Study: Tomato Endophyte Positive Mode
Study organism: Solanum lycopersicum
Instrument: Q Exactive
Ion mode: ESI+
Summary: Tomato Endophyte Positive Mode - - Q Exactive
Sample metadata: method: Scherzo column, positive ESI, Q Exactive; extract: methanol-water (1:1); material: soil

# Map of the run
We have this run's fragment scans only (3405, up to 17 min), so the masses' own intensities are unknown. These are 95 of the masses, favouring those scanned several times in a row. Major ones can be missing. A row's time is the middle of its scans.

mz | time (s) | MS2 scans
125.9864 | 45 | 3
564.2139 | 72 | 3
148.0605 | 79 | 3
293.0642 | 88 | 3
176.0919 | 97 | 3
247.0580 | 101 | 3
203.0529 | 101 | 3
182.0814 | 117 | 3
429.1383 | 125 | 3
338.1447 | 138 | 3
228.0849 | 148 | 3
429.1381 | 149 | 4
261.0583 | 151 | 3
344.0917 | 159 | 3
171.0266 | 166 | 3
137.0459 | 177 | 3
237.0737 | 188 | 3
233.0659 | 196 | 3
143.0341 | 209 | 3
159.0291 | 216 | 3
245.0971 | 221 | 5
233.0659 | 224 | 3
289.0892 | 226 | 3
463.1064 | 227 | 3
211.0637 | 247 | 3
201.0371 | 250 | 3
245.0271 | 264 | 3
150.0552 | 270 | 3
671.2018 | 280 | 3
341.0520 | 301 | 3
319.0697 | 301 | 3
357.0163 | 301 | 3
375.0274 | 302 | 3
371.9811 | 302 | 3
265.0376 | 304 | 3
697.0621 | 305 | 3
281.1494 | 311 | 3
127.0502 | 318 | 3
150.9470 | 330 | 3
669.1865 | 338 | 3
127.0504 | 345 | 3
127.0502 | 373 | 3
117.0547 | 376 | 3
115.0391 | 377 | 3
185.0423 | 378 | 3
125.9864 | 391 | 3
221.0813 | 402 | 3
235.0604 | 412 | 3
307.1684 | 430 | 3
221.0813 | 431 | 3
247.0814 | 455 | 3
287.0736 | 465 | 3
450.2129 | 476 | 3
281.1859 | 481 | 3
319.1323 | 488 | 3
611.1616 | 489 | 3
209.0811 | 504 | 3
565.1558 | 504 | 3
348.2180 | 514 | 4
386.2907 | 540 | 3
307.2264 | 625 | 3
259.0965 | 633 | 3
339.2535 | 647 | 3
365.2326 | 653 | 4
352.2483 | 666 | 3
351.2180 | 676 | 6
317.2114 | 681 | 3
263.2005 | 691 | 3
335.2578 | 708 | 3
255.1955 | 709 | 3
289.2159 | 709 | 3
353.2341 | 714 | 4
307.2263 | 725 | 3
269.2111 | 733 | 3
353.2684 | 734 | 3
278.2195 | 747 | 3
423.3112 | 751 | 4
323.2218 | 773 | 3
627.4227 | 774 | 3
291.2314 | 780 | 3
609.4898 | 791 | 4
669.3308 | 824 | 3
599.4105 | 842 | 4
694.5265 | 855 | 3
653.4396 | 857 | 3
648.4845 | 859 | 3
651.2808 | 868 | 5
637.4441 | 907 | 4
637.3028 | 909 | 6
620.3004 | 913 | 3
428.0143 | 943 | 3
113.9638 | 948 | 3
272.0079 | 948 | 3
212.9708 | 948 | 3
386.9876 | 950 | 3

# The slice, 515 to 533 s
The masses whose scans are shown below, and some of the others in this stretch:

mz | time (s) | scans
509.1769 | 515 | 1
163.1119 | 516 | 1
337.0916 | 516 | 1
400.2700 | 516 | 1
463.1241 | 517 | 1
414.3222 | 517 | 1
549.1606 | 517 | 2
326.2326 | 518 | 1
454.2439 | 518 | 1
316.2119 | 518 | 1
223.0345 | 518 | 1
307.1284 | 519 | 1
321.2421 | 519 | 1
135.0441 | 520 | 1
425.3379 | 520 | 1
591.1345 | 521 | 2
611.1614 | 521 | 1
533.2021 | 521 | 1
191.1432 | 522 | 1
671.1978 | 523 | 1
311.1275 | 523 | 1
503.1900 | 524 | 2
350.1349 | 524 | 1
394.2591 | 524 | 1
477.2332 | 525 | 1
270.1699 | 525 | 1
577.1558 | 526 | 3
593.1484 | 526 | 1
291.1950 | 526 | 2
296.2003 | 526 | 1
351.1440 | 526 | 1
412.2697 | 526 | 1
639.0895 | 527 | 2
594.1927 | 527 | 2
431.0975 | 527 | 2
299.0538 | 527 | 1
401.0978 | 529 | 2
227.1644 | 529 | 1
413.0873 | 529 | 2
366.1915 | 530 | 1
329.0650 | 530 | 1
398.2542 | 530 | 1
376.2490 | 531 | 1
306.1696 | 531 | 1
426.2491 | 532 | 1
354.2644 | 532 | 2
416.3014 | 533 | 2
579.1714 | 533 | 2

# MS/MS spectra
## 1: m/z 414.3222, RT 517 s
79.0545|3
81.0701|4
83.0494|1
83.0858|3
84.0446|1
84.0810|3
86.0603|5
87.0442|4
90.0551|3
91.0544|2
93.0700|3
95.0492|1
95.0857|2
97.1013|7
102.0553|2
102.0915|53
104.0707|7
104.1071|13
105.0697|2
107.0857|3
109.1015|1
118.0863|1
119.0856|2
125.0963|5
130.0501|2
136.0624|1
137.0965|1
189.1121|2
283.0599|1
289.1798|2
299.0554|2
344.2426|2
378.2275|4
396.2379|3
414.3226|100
Ion formula probably C23H44NO5+. Estimated probability 0.68.
Peak assignments:
  m/z 79.0545 C6H7+
  m/z 81.0701 C6H9+
  m/z 83.0858 C6H11+
  m/z 84.0810 C5H10N+
  m/z 86.0603 C4H8NO+
  m/z 87.0442 C4H7O2+
  m/z 90.0551 C3H8NO2+
  m/z 93.0700 C7H9+
  m/z 95.0857 C7H11+
  m/z 97.1013 C7H13+
  m/z 102.0915 C5H12NO+
  m/z 104.0707 C4H10NO2+
  m/z 104.1071 C5H14NO+
  m/z 107.0857 C8H11+
  m/z 119.0856 C9H11+
  m/z 125.0963 C8H13O+
  m/z 414.3226 precursor

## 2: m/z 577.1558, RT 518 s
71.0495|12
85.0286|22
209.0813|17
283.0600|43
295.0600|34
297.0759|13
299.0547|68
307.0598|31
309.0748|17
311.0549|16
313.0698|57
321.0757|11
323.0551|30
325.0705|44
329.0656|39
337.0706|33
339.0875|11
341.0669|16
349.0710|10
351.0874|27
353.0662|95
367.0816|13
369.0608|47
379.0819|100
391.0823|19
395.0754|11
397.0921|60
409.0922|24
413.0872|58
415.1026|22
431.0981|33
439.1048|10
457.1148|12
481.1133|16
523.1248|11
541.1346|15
The ion is C27H29O14+. Estimated probability 1.00.
Peak assignments:
  m/z 71.0495 C4H7O+
  m/z 85.0286 C4H5O2+
  m/z 209.0813 C11H13O4+
  m/z 283.0600 C16H11O5+
  m/z 295.0600 C17H11O5+
  m/z 297.0759 C17H13O5+
  m/z 299.0547 C16H11O6+
  m/z 307.0598 C18H11O5+
  m/z 309.0748 C18H13O5+
  m/z 311.0549 C17H11O6+
  m/z 313.0698 C17H13O6+
  m/z 321.0757 C19H13O5+
  m/z 323.0551 C18H11O6+
  m/z 325.0705 C18H13O6+
  m/z 329.0656 C17H13O7+
  m/z 337.0706 C19H13O6+
  m/z 339.0875 C19H15O6+
  m/z 341.0669 C18H13O7+
  m/z 349.0710 C20H13O6+
  m/z 351.0874 C20H15O6+
  m/z 353.0662 C19H13O7+
  m/z 367.0816 C20H15O7+
  m/z 369.0608 C19H13O8+
  m/z 379.0819 C21H15O7+
  m/z 395.0754 C21H15O8+
  m/z 397.0921 C21H17O8+
  m/z 409.0922 C22H17O8+
  m/z 413.0872 C21H17O9+
  m/z 415.1026 C21H19O9+
  m/z 431.0981 C21H19O10+
  m/z 439.1048 C23H19O9+
  m/z 457.1148 C23H21O10+
  m/z 481.1133 C25H21O10+
  m/z 523.1248 C27H23O11+ (3 H2O lost)
  m/z 541.1346 C27H25O12+ (2 H2O lost)

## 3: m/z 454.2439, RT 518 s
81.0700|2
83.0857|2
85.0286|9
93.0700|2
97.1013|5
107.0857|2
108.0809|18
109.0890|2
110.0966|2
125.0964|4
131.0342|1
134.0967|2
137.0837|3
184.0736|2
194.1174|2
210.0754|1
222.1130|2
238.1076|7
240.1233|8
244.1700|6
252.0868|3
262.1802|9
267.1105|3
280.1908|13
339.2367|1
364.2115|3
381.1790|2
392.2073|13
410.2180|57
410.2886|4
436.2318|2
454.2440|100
The ion is C23H36NO8+. Estimated probability 0.95.
Peak assignments:
  m/z 85.0286 C4H5O2+
  m/z 97.1013 C7H13+
  m/z 108.0809 C7H10N+
  m/z 125.0964 C8H13O+
  m/z 134.0967 C9H12N+
  m/z 238.1076 C12H16NO4+
  m/z 240.1233 C12H18NO4+
  m/z 244.1700 C16H22NO+
  m/z 252.0868 C12H14NO5+
  m/z 262.1802 C16H24NO2+
  m/z 280.1908 C16H26NO3+
  m/z 364.2115 C20H30NO5+ (C3H6O3 lost)
  m/z 392.2073 C21H30NO6+ (C2H6O2 lost)
  m/z 410.2180 C21H32NO7+ (C2H4O lost)
  m/z 454.2440 precursor

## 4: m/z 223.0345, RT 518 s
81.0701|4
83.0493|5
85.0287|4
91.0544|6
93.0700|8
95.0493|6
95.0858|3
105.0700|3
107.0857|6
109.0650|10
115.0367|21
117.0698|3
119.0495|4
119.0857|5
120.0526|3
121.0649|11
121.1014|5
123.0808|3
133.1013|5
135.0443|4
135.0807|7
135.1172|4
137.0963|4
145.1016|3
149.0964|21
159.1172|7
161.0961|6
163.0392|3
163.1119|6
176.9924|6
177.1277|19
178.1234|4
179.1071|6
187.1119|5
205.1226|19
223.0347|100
Ion formula probably C5H13NaO6P+. This scan alone may not settle the call.

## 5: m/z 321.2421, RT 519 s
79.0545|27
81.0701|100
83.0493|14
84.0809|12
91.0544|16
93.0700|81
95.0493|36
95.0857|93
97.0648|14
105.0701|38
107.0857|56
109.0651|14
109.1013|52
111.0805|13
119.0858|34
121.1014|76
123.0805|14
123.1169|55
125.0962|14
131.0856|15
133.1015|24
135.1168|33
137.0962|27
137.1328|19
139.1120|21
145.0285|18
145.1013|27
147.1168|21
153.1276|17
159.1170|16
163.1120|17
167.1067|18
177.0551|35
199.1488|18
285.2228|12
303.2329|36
Precursor loses H2O to 303.2329. Low-mass fragments fit 163.1120 C11H15O+, 159.1170 C12H15+, 153.1276 C10H17O+, 147.1168 C11H15+, 145.1013 C11H13+, 139.1120 C9H15O+, 137.1328 C10H17+, 137.0962 C9H13O+, 135.1168 C10H15+, 133.1015 C10H13+, 131.0856 C10H11+, 125.0962 C8H13O+, 123.1169 C9H15+, 123.0805 C8H11O+, 121.1014 C9H13+, 119.0858 C9H11+, 111.0805 C7H11O+, 109.1013 C8H13+, 109.0651 C7H9O+, 107.0857 C8H11+, 105.0701 C8H9+, 97.0648 C6H9O+, 95.0857 C7H11+, 95.0493 C6H7O+, 93.0700 C7H9+, 91.0544 C7H7+, 84.0809 C5H10N+, 83.0493 C5H7O+, 81.0701 C6H9+, 79.0545 C6H7+. Commonly read as 91.0544 (benzyl or tropylium), though other structures fit.

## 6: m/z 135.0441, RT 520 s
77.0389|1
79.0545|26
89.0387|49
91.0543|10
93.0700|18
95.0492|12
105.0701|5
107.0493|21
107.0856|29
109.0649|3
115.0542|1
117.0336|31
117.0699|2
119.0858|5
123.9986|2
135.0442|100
Ion C8H7O2+, likely [M+H]+ of C8H6O2; structure open. Estimated probability 0.82.
Peak assignments:
  m/z 79.0545 C6H7+ (C2O2 lost)
  m/z 89.0387 C7H5+ (CH2O2 lost)
  m/z 91.0543 C7H7+ (CO2 lost)
  m/z 107.0493 C7H7O+ (CO lost)
  m/z 117.0336 C8H5O+ (H2O lost)
  m/z 135.0442 precursor
Structure candidates for C8H6O2 [M+H]+, most likely first:
  Phthalide, O=C1OCc2ccccc21 (0.05)
  cycloocta-2,5,7-triene-1,4-dione, O=c1ccccc(=O)cc1 (0.05)
  4H-1-benzofuran-2-one, O=C1C=C2CC=CC=C2O1 (0.04)
  Phthalaldehyde, O=Cc1ccccc1C=O (0.03)
  something else (0.83)

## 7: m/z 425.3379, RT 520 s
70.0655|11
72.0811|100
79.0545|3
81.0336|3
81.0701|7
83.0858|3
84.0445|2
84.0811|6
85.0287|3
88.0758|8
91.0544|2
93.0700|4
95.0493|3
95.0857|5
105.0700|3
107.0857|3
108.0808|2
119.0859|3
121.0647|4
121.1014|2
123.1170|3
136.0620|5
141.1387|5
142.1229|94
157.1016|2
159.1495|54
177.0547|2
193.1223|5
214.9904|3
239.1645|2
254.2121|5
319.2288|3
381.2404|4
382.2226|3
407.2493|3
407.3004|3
Ion formula probably C24H45N2O4+. Estimated probability 0.68.
Peak assignments:
  m/z 70.0655 C4H8N+
  m/z 72.0811 C4H10N+
  m/z 81.0701 C6H9+
  m/z 84.0811 C5H10N+
  m/z 88.0758 C4H10NO+
  m/z 95.0857 C7H11+
  m/z 121.0647 C8H9O+
  m/z 141.1387 C8H17N2+
  m/z 142.1229 C8H16NO+
  m/z 159.1495 C8H19N2O+
  m/z 193.1223 C12H17O2+
  m/z 254.2121 C15H28NO2+
Structure candidates for C24H44N2O4 [M+H]+, most likely first:
  suxemerid, CN1C(C)(C)CC(OC(=O)CCC(=O)OC2CC(C)(C)N(C)C(C)(C)C2)CC1(C)C (0.33)
  something else (0.67)

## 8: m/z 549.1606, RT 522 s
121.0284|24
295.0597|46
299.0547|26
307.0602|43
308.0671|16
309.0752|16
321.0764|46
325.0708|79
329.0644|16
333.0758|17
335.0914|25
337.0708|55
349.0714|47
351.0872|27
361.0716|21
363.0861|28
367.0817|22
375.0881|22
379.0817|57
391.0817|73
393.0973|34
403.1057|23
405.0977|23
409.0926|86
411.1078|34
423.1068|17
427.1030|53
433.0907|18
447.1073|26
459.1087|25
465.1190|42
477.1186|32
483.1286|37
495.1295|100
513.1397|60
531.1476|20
Ion C26H29O13+, likely [M+H]+ of C26H28O13; structure open. Estimated probability 1.00.
Peak assignments:
  m/z 121.0284 C7H5O2+
  m/z 295.0597 C17H11O5+
  m/z 299.0547 C16H11O6+
  m/z 307.0602 C18H11O5+
  m/z 308.0671 C18H12O5+•
  m/z 309.0752 C18H13O5+
  m/z 321.0764 C19H13O5+
  m/z 325.0708 C18H13O6+
  m/z 335.0914 C20H15O5+
  m/z 337.0708 C19H13O6+
  m/z 351.0872 C20H15O6+
  m/z 367.0817 C20H15O7+
  m/z 405.0977 C23H17O7+
  m/z 411.1078 C22H19O8+
  m/z 423.1068 C23H19O8+
  m/z 427.1030 C22H19O9+
  m/z 433.0907 C24H17O8+
  m/z 447.1073 C25H19O8+
  m/z 459.1087 C26H19O8+
  m/z 465.1190 C25H21O9+
  m/z 477.1186 C26H21O9+
  m/z 483.1286 C25H23O10+
  m/z 495.1295 C26H23O10+ (3 H2O lost)
  m/z 513.1397 C26H25O11+ (2 H2O lost)

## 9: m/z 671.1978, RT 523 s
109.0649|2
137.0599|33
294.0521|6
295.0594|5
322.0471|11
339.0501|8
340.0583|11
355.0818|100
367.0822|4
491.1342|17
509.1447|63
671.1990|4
Ion C33H35O15+, likely [M+H]+ of C33H34O15; structure open. Estimated probability 0.86.
Peak assignments:
  m/z 137.0599 C8H9O2+
  m/z 295.0594 C17H11O5+
  m/z 322.0471 C18H10O6+•
  m/z 339.0501 C18H11O7+
  m/z 340.0583 C18H12O7+•
  m/z 355.0818 C19H15O7+
  m/z 491.1342 C27H23O9+
  m/z 509.1447 C27H25O10+
  m/z 671.1990 precursor

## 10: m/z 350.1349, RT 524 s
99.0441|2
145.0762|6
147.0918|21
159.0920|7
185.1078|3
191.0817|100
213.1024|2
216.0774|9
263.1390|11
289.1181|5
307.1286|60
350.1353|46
Ion C16H20N3O6+, likely [M+H]+ of C16H19N3O6; structure open. Estimated probability 0.76.
Peak assignments:
  m/z 145.0762 C9H9N2+
  m/z 147.0918 C9H11N2+
  m/z 159.0920 C10H11N2+
  m/z 191.0817 C10H11N2O2+
  m/z 216.0774 C11H10N3O2+
  m/z 263.1390 C14H19N2O3+ (C2HNO3 lost)
  m/z 289.1181 C15H17N2O4+ (CH3NO2 lost)
  m/z 307.1286 C15H19N2O5+ (HNCO lost)
  m/z 350.1353 precursor

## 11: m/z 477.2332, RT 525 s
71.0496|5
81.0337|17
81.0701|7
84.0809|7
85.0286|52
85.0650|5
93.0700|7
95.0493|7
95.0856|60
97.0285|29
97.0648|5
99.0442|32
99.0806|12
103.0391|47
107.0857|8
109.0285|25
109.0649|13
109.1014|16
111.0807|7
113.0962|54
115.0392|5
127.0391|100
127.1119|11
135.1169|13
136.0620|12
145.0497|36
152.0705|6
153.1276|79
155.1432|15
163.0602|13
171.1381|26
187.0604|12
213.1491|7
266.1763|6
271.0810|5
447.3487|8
The ion is C22H37O11+. Estimated probability 1.00.
Peak assignments:
  m/z 71.0496 C4H7O+
  m/z 81.0337 C5H5O+
  m/z 81.0701 C6H9+
  m/z 85.0286 C4H5O2+
  m/z 85.0650 C5H9O+
  m/z 93.0700 C7H9+
  m/z 95.0493 C6H7O+
  m/z 95.0856 C7H11+
  m/z 97.0285 C5H5O2+
  m/z 97.0648 C6H9O+
  m/z 99.0442 C5H7O2+
  m/z 99.0806 C6H11O+
  m/z 103.0391 C4H7O3+
  m/z 107.0857 C8H11+
  m/z 109.0285 C6H5O2+
  m/z 109.0649 C7H9O+
  m/z 109.1014 C8H13+
  m/z 111.0807 C7H11O+
  m/z 113.0962 C7H13O+
  m/z 115.0392 C5H7O3+
  m/z 127.0391 C6H7O3+
  m/z 127.1119 C8H15O+
  m/z 135.1169 C10H15+
  m/z 145.0497 C6H9O4+
  m/z 153.1276 C10H17O+
  m/z 155.1432 C10H19O+
  m/z 163.0602 C6H11O5+
  m/z 171.1381 C10H19O2+
  m/z 187.0604 C8H11O5+
  m/z 213.1491 C12H21O3+
  m/z 271.0810 C12H15O7+

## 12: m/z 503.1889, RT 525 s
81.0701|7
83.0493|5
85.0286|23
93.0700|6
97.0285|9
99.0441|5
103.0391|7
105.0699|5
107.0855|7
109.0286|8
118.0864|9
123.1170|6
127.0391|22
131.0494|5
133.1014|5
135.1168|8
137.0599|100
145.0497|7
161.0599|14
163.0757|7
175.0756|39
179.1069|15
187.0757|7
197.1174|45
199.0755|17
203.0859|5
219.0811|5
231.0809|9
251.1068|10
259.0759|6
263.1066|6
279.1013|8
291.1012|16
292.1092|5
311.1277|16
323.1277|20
Ion formula probably C26H31O10+. This scan alone may not settle the call. Estimated probability 0.56.
Peak assignments:
  m/z 81.0701 C6H9+
  m/z 83.0493 C5H7O+
  m/z 85.0286 C4H5O2+
  m/z 93.0700 C7H9+
  m/z 97.0285 C5H5O2+
  m/z 99.0441 C5H7O2+
  m/z 103.0391 C4H7O3+
  m/z 105.0699 C8H9+
  m/z 107.0855 C8H11+
  m/z 109.0286 C6H5O2+
  m/z 123.1170 C9H15+
  m/z 127.0391 C6H7O3+
  m/z 131.0494 C9H7O+
  m/z 133.1014 C10H13+
  m/z 135.1168 C10H15+
  m/z 137.0599 C8H9O2+
  m/z 145.0497 C6H9O4+
  m/z 161.0599 C10H9O2+
  m/z 163.0757 C10H11O2+
  m/z 175.0756 C11H11O2+
  m/z 179.1069 C11H15O2+
  m/z 187.0757 C12H11O2+
  m/z 197.1174 C11H17O3+
  m/z 199.0755 C13H11O2+
  m/z 203.0859 C16H11+
  m/z 219.0811 C16H11O+
  m/z 231.0809 C17H11O+
  m/z 251.1068 C17H15O2+
  m/z 259.0759 C18H11O2+
  m/z 263.1066 C18H15O2+
  m/z 279.1013 C18H15O3+
  m/z 291.1012 C19H15O3+
  m/z 311.1277 C19H19O4+
  m/z 323.1277 C20H19O4+
Structure candidates for C26H32O11 [M+H-H2O]+, most likely first:
  Dehydrodiconiferyl alcohol 4-O-beta-D-glucopyranoside, COc1cc(C2Oc3c(OC)cc(C=CCO)cc3C2CO)ccc1OC1OC(CO)C(O)C(O)C1O (0.36)
  something else (0.64)

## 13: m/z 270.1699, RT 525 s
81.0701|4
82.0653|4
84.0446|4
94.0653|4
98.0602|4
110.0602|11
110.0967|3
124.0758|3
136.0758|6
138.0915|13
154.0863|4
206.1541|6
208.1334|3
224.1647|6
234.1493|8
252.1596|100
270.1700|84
The ion is C14H24NO4+. Estimated probability 0.99.
Peak assignments:
  m/z 84.0446 C4H6NO+
  m/z 94.0653 C6H8N+
  m/z 98.0602 C5H8NO+
  m/z 110.0602 C6H8NO+
  m/z 136.0758 C8H10NO+
  m/z 138.0915 C8H12NO+
  m/z 154.0863 C8H12NO2+
  m/z 206.1541 C13H20NO+ (CH2O2 + H2O lost)
  m/z 224.1647 C13H22NO2+ (CH2O2 lost)
  m/z 234.1493 C14H20NO2+ (2 H2O lost)
  m/z 252.1596 C14H22NO3+ (H2O lost)
  m/z 270.1700 precursor
Structure candidates for C14H23NO4 [M+H]+, most likely first:
  O=C(O)CCCCCCCC(=O)C=CC=NCCO (0.10)
  something else (0.90)

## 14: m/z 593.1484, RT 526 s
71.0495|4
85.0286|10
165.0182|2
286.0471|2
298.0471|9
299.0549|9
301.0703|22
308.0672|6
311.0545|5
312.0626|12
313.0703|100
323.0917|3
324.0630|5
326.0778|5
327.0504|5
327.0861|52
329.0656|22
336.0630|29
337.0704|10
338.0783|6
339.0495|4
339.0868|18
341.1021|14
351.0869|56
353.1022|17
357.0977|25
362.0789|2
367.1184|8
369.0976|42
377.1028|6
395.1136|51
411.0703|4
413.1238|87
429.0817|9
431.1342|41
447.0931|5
Ion formula probably C27H29O15+. This scan alone may not settle the call. Estimated probability 0.50.
Peak assignments:
  m/z 85.0286 C4H5O2+
  m/z 299.0549 C16H11O6+
  m/z 301.0703 C16H13O6+
  m/z 311.0545 C17H11O6+
  m/z 312.0626 C17H12O6+•
  m/z 313.0703 C17H13O6+
  m/z 327.0504 C17H11O7+
  m/z 327.0861 C18H15O6+
  m/z 329.0656 C17H13O7+
  m/z 336.0630 C19H12O6+•
  m/z 337.0704 C19H13O6+
  m/z 339.0868 C19H15O6+
  m/z 341.1021 C19H17O6+
  m/z 351.0869 C20H15O6+
  m/z 353.1022 C20H17O6+
  m/z 357.0977 C19H17O7+
  m/z 367.1184 C21H19O6+
  m/z 369.0976 C20H17O7+
  m/z 377.1028 C22H17O6+
  m/z 395.1136 C22H19O7+
  m/z 411.0703 C21H15O9+
  m/z 413.1238 C22H21O8+
  m/z 429.0817 C21H17O10+
  m/z 431.1342 C22H23O9+
  m/z 447.0931 C21H19O11+

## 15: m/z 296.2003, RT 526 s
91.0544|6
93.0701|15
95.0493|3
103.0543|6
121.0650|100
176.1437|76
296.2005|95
The ion is C20H26NO+. Estimated probability 0.99.
Peak assignments:
  m/z 91.0544 C7H7+
  m/z 93.0701 C7H9+
  m/z 103.0543 C8H7+
  m/z 121.0650 C8H9O+
  m/z 176.1437 C12H18N+
  m/z 296.2005 precursor

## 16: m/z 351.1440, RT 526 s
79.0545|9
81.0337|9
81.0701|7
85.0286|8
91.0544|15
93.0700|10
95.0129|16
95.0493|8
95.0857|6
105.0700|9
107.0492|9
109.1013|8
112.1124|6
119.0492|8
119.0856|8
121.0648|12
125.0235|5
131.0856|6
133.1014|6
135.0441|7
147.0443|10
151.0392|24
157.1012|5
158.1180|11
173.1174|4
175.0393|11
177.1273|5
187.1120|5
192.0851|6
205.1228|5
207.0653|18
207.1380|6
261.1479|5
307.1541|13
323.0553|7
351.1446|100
Ion formula probably C18H23O7+. Estimated probability 0.77.
Peak assignments:
  m/z 79.0545 C6H7+
  m/z 81.0337 C5H5O+
  m/z 81.0701 C6H9+
  m/z 85.0286 C4H5O2+
  m/z 91.0544 C7H7+
  m/z 93.0700 C7H9+
  m/z 95.0129 C5H3O2+
  m/z 95.0493 C6H7O+
  m/z 95.0857 C7H11+
  m/z 105.0700 C8H9+
  m/z 107.0492 C7H7O+
  m/z 109.1013 C8H13+
  m/z 119.0492 C8H7O+
  m/z 119.0856 C9H11+
  m/z 121.0648 C8H9O+
  m/z 125.0235 C6H5O3+
  m/z 131.0856 C10H11+
  m/z 133.1014 C10H13+
  m/z 135.0441 C8H7O2+
  m/z 147.0443 C9H7O2+
  m/z 151.0392 C8H7O3+
  m/z 157.1012 C12H13+
  m/z 173.1174 C9H17O3+
  m/z 175.0393 C10H7O3+
  m/z 177.1273 C12H17O+
  m/z 187.1120 C13H15O+
  m/z 205.1228 C13H17O2+
  m/z 207.0653 C11H11O4+
  m/z 207.1380 C13H19O2+
  m/z 261.1479 C16H21O3+ (C2H2O4 lost)
  m/z 307.1541 C17H23O5+ (CO2 lost)
  m/z 351.1446 precursor

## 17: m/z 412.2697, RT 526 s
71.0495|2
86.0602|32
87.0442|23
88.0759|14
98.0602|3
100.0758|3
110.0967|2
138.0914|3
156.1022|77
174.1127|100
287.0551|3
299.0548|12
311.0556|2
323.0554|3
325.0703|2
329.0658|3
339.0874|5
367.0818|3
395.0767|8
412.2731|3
Ion formula probably C22H38NO6+. Estimated probability 0.68.
Peak assignments:
  m/z 86.0602 C4H8NO+
  m/z 87.0442 C4H7O2+
  m/z 88.0759 C4H10NO+
  m/z 156.1022 C8H14NO2+
  m/z 174.1127 C8H16NO3+
  m/z 412.2731 precursor

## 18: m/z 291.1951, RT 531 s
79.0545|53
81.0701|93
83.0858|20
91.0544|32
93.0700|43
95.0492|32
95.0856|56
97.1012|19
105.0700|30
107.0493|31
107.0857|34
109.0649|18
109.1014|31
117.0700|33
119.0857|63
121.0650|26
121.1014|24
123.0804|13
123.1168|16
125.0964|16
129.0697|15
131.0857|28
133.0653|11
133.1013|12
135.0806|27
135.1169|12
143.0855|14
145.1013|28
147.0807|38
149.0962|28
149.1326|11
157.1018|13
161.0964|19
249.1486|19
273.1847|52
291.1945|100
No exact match. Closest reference: FA 18:2;O3 ([M+H-2H2O]+ 293.2111), shifted by -2.0157 (-H2). Ion formula C18H27O3+. Treat the relationship as a lead only.
Peak assignments:
  m/z 79.0545 C6H7+
  m/z 81.0701 C6H9+
  m/z 83.0858 C6H11+
  m/z 91.0544 C7H7+
  m/z 93.0700 C7H9+
  m/z 95.0492 C6H7O+
  m/z 95.0856 C7H11+
  m/z 97.1012 C7H13+
  m/z 105.0700 C8H9+
  m/z 107.0493 C7H7O+
  m/z 107.0857 C8H11+
  m/z 109.0649 C7H9O+
  m/z 109.1014 C8H13+
  m/z 117.0700 C9H9+
  m/z 119.0857 C9H11+
  m/z 121.0650 C8H9O+
  m/z 121.1014 C9H13+
  m/z 123.0804 C8H11O+
  m/z 123.1168 C9H15+
  m/z 125.0964 C8H13O+
  m/z 129.0697 C10H9+
  m/z 131.0857 C10H11+
  m/z 133.0653 C9H9O+
  m/z 133.1013 C10H13+
  m/z 135.0806 C9H11O+
  m/z 135.1169 C10H15+
  m/z 143.0855 C11H11+
  m/z 145.1013 C11H13+
  m/z 147.0807 C10H11O+
  m/z 149.0962 C10H13O+
  m/z 149.1326 C11H17+
  m/z 157.1018 C12H13+
  m/z 161.0964 C11H13O+
  m/z 273.1847 C18H25O2+ (H2O lost)
  m/z 291.1945 precursor

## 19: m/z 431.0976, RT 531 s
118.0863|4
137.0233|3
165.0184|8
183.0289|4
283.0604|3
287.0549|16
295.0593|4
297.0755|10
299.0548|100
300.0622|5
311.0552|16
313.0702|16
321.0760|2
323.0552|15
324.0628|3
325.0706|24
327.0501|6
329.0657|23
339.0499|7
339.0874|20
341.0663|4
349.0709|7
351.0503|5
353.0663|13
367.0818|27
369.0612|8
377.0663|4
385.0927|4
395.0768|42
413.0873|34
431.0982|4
Level 3: related to the [M+H-H2O]+ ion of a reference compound, O=C1c2c(O)cc(O)cc2OC(c2ccc(O)c(OC3OC(CO)C(O)C(O)C3O)c2)C1O, with -H2O (-18.0106 Da). That gives C21H19O10+. Treat the relationship as a lead only.
Peak assignments:
  m/z 137.0233 C7H5O3+
  m/z 165.0184 C8H5O4+
  m/z 183.0289 C8H7O5+
  m/z 283.0604 C16H11O5+
  m/z 287.0549 C15H11O6+
  m/z 295.0593 C17H11O5+
  m/z 297.0755 C17H13O5+
  m/z 299.0548 C16H11O6+
  m/z 311.0552 C17H11O6+
  m/z 313.0702 C17H13O6+
  m/z 321.0760 C19H13O5+
  m/z 325.0706 C18H13O6+
  m/z 327.0501 C17H11O7+
  m/z 329.0657 C17H13O7+
  m/z 339.0874 C19H15O6+ (C2H4O4 lost)
  m/z 349.0709 C20H13O6+
  m/z 353.0663 C19H13O7+ (C2H6O3 lost)
  m/z 367.0818 C20H15O7+ (CH2O2 + H2O lost)
  m/z 377.0663 C21H13O7+ (3 H2O lost)
  m/z 395.0768 C21H15O8+ (2 H2O lost)
  m/z 413.0873 C21H17O9+ (H2O lost)
  m/z 431.0982 precursor

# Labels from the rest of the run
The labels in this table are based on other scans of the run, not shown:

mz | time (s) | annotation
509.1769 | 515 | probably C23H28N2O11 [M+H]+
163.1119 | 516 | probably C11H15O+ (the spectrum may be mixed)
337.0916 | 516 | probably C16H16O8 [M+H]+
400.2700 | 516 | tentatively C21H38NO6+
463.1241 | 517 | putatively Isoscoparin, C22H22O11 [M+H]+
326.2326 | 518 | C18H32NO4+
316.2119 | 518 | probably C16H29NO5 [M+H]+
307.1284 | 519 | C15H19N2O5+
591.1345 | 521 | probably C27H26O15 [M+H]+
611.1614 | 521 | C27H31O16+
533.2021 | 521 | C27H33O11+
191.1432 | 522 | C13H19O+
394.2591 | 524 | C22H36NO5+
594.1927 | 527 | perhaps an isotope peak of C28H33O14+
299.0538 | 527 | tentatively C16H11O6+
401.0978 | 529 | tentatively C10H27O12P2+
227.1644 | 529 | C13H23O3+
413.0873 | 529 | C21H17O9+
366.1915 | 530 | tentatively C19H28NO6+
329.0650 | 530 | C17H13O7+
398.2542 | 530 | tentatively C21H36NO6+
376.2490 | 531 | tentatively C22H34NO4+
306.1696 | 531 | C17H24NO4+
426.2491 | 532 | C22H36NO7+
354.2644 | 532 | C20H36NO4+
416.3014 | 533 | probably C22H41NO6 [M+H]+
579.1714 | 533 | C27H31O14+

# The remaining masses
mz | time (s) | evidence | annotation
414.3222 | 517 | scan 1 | tentatively C23H44NO5+
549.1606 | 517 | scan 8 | probably C26H28O13 [M+H]+
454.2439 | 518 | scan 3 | C23H36NO8+
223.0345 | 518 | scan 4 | tentatively C5H13NaO6P+
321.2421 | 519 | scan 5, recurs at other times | unknown (perhaps background, or a peak's tail)
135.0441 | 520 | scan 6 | probably C8H6O2 [M+H]+
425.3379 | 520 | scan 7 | tentatively C24H45N2O4+
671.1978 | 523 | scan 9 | probably C33H34O15 [M+H]+
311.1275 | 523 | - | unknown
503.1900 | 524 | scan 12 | tentatively C26H31O10+
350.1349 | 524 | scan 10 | probably C16H19N3O6 [M+H]+
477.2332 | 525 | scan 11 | C22H37O11+
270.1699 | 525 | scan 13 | C14H24NO4+
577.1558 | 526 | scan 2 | C27H29O14+
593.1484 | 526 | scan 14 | tentatively C27H29O15+
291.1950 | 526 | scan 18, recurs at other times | C18H27O3+ (perhaps background, or a peak's tail)
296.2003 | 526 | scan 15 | C20H26NO+
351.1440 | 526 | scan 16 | tentatively C18H23O7+
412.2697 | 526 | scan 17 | tentatively C22H38NO6+
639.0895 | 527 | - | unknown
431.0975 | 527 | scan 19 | C21H19O10+